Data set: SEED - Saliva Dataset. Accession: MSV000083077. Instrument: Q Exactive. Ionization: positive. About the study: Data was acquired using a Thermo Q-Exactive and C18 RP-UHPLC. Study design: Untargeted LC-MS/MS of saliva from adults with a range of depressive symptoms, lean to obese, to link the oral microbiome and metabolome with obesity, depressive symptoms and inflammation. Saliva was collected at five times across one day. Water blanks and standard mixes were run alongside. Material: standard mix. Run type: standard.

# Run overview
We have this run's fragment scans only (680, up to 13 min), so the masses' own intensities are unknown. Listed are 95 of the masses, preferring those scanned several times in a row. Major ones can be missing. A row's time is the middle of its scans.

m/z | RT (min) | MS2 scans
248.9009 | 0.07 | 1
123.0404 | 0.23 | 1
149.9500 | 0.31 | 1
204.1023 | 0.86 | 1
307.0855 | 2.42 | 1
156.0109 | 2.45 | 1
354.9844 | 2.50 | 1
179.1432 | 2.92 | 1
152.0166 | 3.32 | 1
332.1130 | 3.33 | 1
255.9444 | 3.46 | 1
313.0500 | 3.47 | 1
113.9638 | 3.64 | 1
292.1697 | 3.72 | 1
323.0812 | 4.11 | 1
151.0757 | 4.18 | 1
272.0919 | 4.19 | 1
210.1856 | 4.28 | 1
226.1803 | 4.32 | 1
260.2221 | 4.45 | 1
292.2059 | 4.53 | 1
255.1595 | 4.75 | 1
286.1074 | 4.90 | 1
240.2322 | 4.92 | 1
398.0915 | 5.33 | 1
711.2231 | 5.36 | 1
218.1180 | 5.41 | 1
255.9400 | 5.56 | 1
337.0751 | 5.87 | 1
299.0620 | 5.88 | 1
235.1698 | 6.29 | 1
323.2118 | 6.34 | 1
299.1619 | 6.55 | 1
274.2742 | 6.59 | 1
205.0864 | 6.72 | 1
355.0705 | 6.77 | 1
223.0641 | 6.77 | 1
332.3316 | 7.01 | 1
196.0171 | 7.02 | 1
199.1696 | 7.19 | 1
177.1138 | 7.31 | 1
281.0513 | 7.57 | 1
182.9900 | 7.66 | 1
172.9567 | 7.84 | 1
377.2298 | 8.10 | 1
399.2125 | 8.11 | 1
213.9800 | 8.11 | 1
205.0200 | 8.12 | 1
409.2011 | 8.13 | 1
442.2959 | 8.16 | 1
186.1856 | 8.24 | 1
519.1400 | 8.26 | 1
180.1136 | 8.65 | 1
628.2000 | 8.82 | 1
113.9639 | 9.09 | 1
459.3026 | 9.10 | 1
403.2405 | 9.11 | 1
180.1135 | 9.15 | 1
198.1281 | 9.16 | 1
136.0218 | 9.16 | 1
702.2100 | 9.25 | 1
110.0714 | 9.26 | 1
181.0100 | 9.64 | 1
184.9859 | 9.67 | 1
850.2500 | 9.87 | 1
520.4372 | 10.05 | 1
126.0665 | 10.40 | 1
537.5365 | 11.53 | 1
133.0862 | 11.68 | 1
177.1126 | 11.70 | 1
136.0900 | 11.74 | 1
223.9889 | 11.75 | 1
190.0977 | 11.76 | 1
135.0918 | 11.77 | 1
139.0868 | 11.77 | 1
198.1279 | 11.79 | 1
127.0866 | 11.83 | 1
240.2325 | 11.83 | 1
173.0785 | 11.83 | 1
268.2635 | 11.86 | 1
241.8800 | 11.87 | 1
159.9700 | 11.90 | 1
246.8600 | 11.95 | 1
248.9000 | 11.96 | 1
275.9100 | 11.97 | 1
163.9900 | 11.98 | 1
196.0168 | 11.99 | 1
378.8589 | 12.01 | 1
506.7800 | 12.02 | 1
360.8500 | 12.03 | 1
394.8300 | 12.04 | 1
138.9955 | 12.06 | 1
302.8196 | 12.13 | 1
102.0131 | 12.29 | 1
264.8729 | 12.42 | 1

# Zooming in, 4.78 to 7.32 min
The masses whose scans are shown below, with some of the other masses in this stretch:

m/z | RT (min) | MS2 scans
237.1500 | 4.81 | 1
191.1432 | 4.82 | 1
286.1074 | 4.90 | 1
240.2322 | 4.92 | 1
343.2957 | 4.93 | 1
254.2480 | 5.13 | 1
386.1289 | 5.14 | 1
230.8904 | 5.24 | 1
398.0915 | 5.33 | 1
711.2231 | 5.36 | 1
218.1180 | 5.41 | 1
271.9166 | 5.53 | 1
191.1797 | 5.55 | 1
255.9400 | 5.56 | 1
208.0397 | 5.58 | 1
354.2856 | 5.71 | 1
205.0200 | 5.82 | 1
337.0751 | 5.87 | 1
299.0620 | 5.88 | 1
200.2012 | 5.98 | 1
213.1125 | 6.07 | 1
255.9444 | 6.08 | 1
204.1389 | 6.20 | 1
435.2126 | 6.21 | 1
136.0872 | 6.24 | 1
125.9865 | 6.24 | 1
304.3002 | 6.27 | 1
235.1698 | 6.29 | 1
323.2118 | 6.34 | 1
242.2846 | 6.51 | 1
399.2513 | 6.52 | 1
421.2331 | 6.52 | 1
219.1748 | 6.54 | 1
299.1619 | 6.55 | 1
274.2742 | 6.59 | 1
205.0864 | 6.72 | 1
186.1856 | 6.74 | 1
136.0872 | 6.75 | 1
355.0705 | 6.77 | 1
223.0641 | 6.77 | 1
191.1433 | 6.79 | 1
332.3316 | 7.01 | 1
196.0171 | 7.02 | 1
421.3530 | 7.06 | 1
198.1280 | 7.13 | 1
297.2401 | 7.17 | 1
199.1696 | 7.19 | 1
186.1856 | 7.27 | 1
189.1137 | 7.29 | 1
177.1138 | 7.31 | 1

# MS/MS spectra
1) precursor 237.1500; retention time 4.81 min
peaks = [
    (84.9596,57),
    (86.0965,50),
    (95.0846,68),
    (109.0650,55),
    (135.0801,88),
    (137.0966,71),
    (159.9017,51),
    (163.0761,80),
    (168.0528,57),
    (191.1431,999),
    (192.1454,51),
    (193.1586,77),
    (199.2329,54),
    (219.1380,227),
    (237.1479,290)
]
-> Ion C14H21O3+, likely [M+H]+ of C14H20O3; structure open.
Assigned peaks: m/z 109.0650 C7H9O+ loss of C7H12O2; m/z 135.0801 C9H11O+ loss of C5H10O2; m/z 137.0966 C9H13O+ loss of C5H8O2; m/z 163.0761 C10H11O2+ loss of C4H10O; m/z 191.1431 C13H19O+ loss of CH2O2; m/z 193.1586 C13H21O+ loss of CO2; m/z 219.1380 C14H19O2+ loss of H2O; m/z 237.1479 C14H21O3+ (precursor)

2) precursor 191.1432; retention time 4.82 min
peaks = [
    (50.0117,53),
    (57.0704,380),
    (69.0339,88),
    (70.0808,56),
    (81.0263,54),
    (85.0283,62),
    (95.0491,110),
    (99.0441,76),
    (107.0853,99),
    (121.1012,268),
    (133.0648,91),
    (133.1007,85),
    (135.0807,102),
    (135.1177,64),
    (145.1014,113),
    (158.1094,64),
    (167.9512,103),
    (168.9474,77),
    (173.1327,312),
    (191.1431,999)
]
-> The ion is C13H19O+.
Assigned peaks: m/z 57.0704 C4H9+ loss of C9H10O; m/z 69.0339 C4H5O+ loss of C9H14; m/z 95.0491 C6H7O+ loss of C7H12; m/z 107.0853 C8H11+ loss of C5H8O; m/z 121.1012 C9H13+ loss of C4H6O; m/z 133.0648 C9H9O+ loss of C4H10; m/z 133.1007 C10H13+ loss of C3H6O; m/z 135.0807 C9H11O+ loss of C4H8; m/z 135.1177 C10H15+ loss of C3H4O; m/z 145.1014 C11H13+ loss of C2H6O; m/z 158.1094 C12H14+•; m/z 173.1327 C13H17+ loss of H2O; m/z 191.1431 C13H19O+ (precursor)

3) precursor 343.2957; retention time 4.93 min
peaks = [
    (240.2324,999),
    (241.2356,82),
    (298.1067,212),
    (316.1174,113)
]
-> The ion is C19H39N2O3+. Class: Carboxylic acids and derivatives.
Assigned peaks: m/z 240.2324 C15H30NO+ loss of C4H9NO2

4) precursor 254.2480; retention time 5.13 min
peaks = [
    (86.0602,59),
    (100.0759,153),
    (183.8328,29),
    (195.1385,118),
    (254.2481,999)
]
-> The ion is C16H32NO+.
Assigned peaks: m/z 86.0602 C4H8NO+ loss of C12H24; m/z 100.0759 C5H10NO+ loss of C11H22; m/z 254.2481 C16H32NO+ (precursor)

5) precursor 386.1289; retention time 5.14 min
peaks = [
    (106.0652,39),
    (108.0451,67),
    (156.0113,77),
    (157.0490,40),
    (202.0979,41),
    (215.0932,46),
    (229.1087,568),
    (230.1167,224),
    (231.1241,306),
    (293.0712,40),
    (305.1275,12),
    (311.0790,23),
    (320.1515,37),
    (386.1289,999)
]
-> Level 3: related to the [M+H]+ ion of Sulfapyrazole, Cc1cc(NS(=O)(=O)c2ccc(N)cc2)n(-c2ccccc2)n1, with +C2H3NO (+57.0215 Da). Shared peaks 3, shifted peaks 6. So [M+H]+ of C18H19N5O3S. The scaffold is a hypothesis.
Assigned peaks: m/z 106.0652 C7H8N+; m/z 108.0451 C6H6NO+; m/z 156.0113 C6H6NO2S+; m/z 202.0979 C11H12N3O+ loss of C7H8N2O2S; m/z 215.0932 C11H11N4O+ loss of C7H9NO2S; m/z 229.1087 C12H13N4O+ loss of C6H7NO2S; m/z 231.1241 C12H15N4O+ loss of C6H5NO2S; m/z 293.0712 C12H13N4O3S+ loss of C6H7N; m/z 386.1289 C18H20N5O3S+ (precursor)

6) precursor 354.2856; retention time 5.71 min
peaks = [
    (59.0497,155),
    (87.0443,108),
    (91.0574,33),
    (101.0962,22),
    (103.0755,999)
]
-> Ion C17H40NO6+, likely [M+NH4]+ of C17H36O6; structure open. Class: Organooxygen compounds.
Assigned peaks: m/z 59.0497 C3H7O+; m/z 87.0443 C4H7O2+; m/z 103.0755 C5H11O2+
Chance of each structure for C17H36O6 [M+NH4]+: CCCCOCCOCCOCOCCOCCOCCCC (42%); none of these (58%)

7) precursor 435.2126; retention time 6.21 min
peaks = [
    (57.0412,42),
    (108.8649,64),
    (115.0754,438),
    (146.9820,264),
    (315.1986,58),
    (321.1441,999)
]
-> Ion C18H37NaO8P+, likely [M+Na]+ of C18H37O8P; structure open. Class: Organic phosphoric acids and derivatives.
Assigned peaks: m/z 115.0754 C6H11O2+; m/z 146.9820 C2H5NaO4P+; m/z 321.1441 C12H27NaO6P+ loss of C6H10O2
Chance of each structure for C18H37O8P [M+Na]+: bis(2-butoxyethyl) 2-(4-oxobutoxy)ethyl phosphate, CCCCOCCOP(=O)(OCCOCCCC)OCCOCCCC=O (11%); CCCCOCCOP(=O)(OCCOCCCC)OCCOC(=O)CCC (in silico) (8%); CCCCOCCOP(=O)(OCCOCCCC)OCCOC(=O)C(C)C (in silico) (3%); none of these (78%)

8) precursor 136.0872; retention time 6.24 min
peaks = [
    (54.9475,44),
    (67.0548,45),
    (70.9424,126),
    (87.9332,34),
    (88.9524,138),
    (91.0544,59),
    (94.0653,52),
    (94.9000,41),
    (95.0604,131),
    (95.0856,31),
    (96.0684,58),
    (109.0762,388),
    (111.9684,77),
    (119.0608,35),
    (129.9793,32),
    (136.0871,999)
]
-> The ion is C7H10N3+.
Assigned peaks: m/z 67.0548 C5H7+ loss of C2H3N3; m/z 94.0653 C6H8N+ loss of CH2N2; m/z 95.0604 C5H7N2+ loss of C2H3N; m/z 109.0762 C6H9N2+ loss of HCN; m/z 119.0608 C7H7N2+ loss of NH3; m/z 136.0871 C7H10N3+ (precursor)

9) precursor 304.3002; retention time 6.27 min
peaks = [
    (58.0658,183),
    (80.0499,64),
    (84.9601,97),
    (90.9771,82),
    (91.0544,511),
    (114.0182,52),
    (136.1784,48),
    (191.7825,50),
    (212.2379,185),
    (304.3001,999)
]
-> [M]+ of C21H38N: Benzododecinium, CCCCCCCCCCCC[N+](C)(C)Cc1ccccc1, or an isomer much like it. Class: Benzene and substituted derivatives.
Assigned peaks: m/z 58.0658 C3H8N+; m/z 80.0499 C5H6N+; m/z 91.0544 C7H7+; m/z 212.2379 C14H30N+ loss of C7H8; m/z 304.3001 C21H38N+ (precursor)

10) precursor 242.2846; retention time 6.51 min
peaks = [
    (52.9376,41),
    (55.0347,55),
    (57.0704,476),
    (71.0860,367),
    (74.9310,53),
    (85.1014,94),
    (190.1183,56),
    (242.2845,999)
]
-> The ion is C16H36N+. Class: Organonitrogen compounds.
Assigned peaks: m/z 57.0704 C4H9+ loss of C12H27N; m/z 71.0860 C5H11+ loss of C11H25N; m/z 85.1014 C6H13+ loss of C10H23N; m/z 242.2845 C16H36N+ (precursor)

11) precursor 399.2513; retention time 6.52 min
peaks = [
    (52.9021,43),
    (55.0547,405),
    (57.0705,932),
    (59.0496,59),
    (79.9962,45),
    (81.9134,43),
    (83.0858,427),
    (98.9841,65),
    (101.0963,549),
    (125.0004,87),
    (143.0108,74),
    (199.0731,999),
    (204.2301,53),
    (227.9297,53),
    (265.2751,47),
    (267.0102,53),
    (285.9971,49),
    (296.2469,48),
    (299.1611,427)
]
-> Best structure, with high confidence: Tri(butoxyethyl)phosphate, CCCCOCCOP(=O)(OCCOCCCC)OCCOCCCC (C18H39O7P, [M+H]+). Class: Organic phosphoric acids and derivatives.
Assigned peaks: m/z 55.0547 C4H7+; m/z 57.0705 C4H9+; m/z 59.0496 C3H7O+; m/z 83.0858 C6H11+; m/z 98.9841 H4O4P+; m/z 101.0963 C6H13O+; m/z 125.0004 C2H6O4P+; m/z 143.0108 C2H8O5P+; m/z 199.0731 C6H16O5P+; m/z 299.1611 C12H28O6P+ loss of C6H12O
Chance of each structure for C18H39O7P [M+H]+: Tri(butoxyethyl)phosphate, CCCCOCCOP(=O)(OCCOCCCC)OCCOCCCC (97%); none of these (3%)

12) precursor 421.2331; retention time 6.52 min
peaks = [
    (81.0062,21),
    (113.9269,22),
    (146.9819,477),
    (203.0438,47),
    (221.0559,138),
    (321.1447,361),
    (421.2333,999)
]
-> Elutes with scan 11, and the two masses fit one molecule, C18H39O7P, as [M+H]+ there and [M+Na]+ here. The ion is then C18H39NaO7P+.
Assigned peaks: m/z 146.9819 C2H5NaO4P+; m/z 203.0438 C6H13NaO4P+; m/z 221.0559 C6H15NaO5P+; m/z 321.1447 C12H27NaO6P+ loss of C6H12O; m/z 421.2333 C18H39NaO7P+ (precursor)
Chance of each structure for C18H39O7P [M+Na]+: Tri(butoxyethyl)phosphate, CCCCOCCOP(=O)(OCCOCCCC)OCCOCCCC (17%); none of these (83%)

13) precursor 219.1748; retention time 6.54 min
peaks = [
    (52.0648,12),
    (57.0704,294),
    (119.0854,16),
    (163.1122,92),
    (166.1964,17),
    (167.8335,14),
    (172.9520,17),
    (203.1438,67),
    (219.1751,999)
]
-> Ion C15H23O+, likely [M+H]+ of C15H22O; structure open.
Assigned peaks: m/z 57.0704 C4H9+ loss of C11H14O; m/z 119.0854 C9H11+ loss of C6H12O; m/z 163.1122 C11H15O+ loss of C4H8; m/z 203.1438 C14H19O+ loss of CH4; m/z 219.1751 C15H23O+ (precursor)
Chance of each structure for C15H22O [M+H]+: 3,5-Di-tert-butylbenzaldehyde, CC(C)(C)c1cc(C=O)cc(C(C)(C)C)c1 (13%); none of these (87%)

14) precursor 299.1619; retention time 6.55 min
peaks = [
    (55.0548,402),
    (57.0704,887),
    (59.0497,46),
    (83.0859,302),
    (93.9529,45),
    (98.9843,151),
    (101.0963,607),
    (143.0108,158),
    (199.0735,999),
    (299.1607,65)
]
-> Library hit: Bis(2-butoxyethyl) hydrogen phosphate; C12H27O6P; [M+H]+; CCCCOCCOP(=O)(O)OCCOCCCC.
Assigned peaks: m/z 55.0548 C4H7+; m/z 57.0704 C4H9+; m/z 59.0497 C3H7O+; m/z 83.0859 C6H11+; m/z 98.9843 H4O4P+; m/z 101.0963 C6H13O+ loss of C6H15O5P; m/z 143.0108 C2H8O5P+ loss of C10H20O; m/z 199.0735 C6H16O5P+ loss of C6H12O; m/z 299.1607 C12H28O6P+ (precursor)

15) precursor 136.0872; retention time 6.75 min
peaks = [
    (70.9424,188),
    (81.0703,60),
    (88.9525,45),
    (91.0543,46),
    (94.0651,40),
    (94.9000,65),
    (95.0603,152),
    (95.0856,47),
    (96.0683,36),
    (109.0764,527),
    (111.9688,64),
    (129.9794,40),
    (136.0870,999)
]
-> The ion is C7H10N3+.
Assigned peaks: m/z 81.0703 C6H9+ loss of CHN3; m/z 94.0651 C6H8N+ loss of CH2N2; m/z 95.0603 C5H7N2+ loss of C2H3N; m/z 109.0764 C6H9N2+ loss of HCN; m/z 136.0870 C7H10N3+ (precursor)

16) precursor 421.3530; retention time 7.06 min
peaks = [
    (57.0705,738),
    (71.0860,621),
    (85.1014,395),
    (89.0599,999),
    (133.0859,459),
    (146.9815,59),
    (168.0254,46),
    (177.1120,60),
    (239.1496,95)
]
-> Ion C23H49O6+, likely [M+H]+ of C23H48O6; structure open. Class: Organooxygen compounds.
Assigned peaks: m/z 57.0705 C4H9+; m/z 71.0860 C5H11+; m/z 85.1014 C6H13+; m/z 239.1496 C10H23O6+ loss of C13H26
Chance of each structure for C23H48O6 [M+H]+: 2-[2-[2-[2-(2-tridecoxyethoxy)ethoxy]ethoxy]ethoxy]ethanol, CCCCCCCCCCCCCOCCOCCOCCOCCOCCO (48%); none of these (52%)

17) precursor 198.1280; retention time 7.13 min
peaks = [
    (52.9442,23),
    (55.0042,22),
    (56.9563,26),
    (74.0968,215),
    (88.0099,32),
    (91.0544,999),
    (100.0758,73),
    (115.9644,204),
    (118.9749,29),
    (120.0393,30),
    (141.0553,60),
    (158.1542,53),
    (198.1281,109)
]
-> The ion is C14H16N+. Class: Benzene and substituted derivatives.
Assigned peaks: m/z 91.0544 C7H7+ loss of C7H9N; m/z 198.1281 C14H16N+ (precursor)

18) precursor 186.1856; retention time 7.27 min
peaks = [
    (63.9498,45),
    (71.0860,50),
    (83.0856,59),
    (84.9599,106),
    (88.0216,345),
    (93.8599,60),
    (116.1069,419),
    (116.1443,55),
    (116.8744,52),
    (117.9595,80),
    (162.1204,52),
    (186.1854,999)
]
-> Ion C11H24NO+, likely [M+H]+ of C11H23NO; structure open.

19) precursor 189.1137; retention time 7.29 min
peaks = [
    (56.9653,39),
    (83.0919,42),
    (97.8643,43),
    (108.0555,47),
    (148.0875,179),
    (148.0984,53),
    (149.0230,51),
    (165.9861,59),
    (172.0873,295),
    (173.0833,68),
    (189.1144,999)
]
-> The ion is C10H13N4+.
Assigned peaks: m/z 108.0555 C5H6N3+ loss of C5H7N; m/z 148.0875 C8H10N3+ loss of C2H3N; m/z 172.0873 C10H10N3+ loss of NH3; m/z 173.0833 C9H9N4+ loss of CH4; m/z 189.1144 C10H13N4+ (precursor)

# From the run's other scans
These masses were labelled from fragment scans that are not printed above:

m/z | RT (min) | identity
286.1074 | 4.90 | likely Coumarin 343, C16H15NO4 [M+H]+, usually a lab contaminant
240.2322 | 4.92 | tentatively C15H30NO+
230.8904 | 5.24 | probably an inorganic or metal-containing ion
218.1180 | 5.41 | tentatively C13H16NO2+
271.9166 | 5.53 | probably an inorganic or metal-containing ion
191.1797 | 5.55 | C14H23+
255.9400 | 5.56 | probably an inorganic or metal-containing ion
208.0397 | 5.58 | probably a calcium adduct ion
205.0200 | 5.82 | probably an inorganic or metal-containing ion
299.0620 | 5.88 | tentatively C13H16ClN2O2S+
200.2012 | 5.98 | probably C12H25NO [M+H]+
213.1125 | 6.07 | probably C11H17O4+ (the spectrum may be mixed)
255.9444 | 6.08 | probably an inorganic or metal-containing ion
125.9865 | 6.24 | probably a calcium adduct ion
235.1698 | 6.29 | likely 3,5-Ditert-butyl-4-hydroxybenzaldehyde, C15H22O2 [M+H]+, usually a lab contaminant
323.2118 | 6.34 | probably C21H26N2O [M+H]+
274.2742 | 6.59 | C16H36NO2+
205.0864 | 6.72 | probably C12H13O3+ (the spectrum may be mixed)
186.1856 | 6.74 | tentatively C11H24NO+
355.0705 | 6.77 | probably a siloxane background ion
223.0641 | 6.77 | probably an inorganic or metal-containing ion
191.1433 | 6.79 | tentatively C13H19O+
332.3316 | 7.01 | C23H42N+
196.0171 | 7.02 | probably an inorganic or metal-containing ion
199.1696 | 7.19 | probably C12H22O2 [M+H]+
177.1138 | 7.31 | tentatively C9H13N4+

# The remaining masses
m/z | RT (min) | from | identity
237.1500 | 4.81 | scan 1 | probably C14H20O3 [M+H]+
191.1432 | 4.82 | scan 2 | C13H19O+
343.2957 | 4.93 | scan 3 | C19H39N2O3+
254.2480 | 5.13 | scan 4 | C16H32NO+
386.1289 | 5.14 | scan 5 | probably C18H19N5O3S [M+H]+
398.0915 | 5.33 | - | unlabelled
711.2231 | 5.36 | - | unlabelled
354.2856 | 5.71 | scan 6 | probably C17H36O6 [M+NH4]+
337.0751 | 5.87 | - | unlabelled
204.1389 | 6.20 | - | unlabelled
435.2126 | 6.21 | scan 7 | probably C18H37O8P [M+Na]+
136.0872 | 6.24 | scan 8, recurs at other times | C7H10N3+ (perhaps background, or a peak's tail)
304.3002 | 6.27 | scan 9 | Benzododecinium or an isomer, C21H38N [M]+, usually a lab contaminant
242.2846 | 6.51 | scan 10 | C16H36N+
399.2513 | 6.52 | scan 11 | Tri(butoxyethyl)phosphate, C18H39O7P [M+H]+, usually a lab contaminant
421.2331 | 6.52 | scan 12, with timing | probably [M+Na]+ of the molecule that gives 399.2513 (Tri(butoxyethyl)phosphate), usually a lab contaminant
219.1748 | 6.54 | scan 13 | probably C15H22O [M+H]+
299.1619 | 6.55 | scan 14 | putatively Bis(2-butoxyethyl) hydrogen phosphate, C12H27O6P [M+H]+, usually a lab contaminant
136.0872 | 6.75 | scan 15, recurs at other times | C7H10N3+ (perhaps background, or a peak's tail)
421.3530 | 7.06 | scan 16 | probably C23H48O6 [M+H]+
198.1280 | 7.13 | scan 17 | C14H16N+
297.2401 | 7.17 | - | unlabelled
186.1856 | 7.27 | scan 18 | probably C11H23NO [M+H]+
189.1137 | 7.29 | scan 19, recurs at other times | C10H13N4+ (perhaps background, or a peak's tail)

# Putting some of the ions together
- At 6.52 min, 2 masses probably come from one molecule, Tri(butoxyethyl)phosphate (C18H39O7P), usually a lab contaminant: 399.2513 [M+H]+ and 421.2331 [M+Na]+.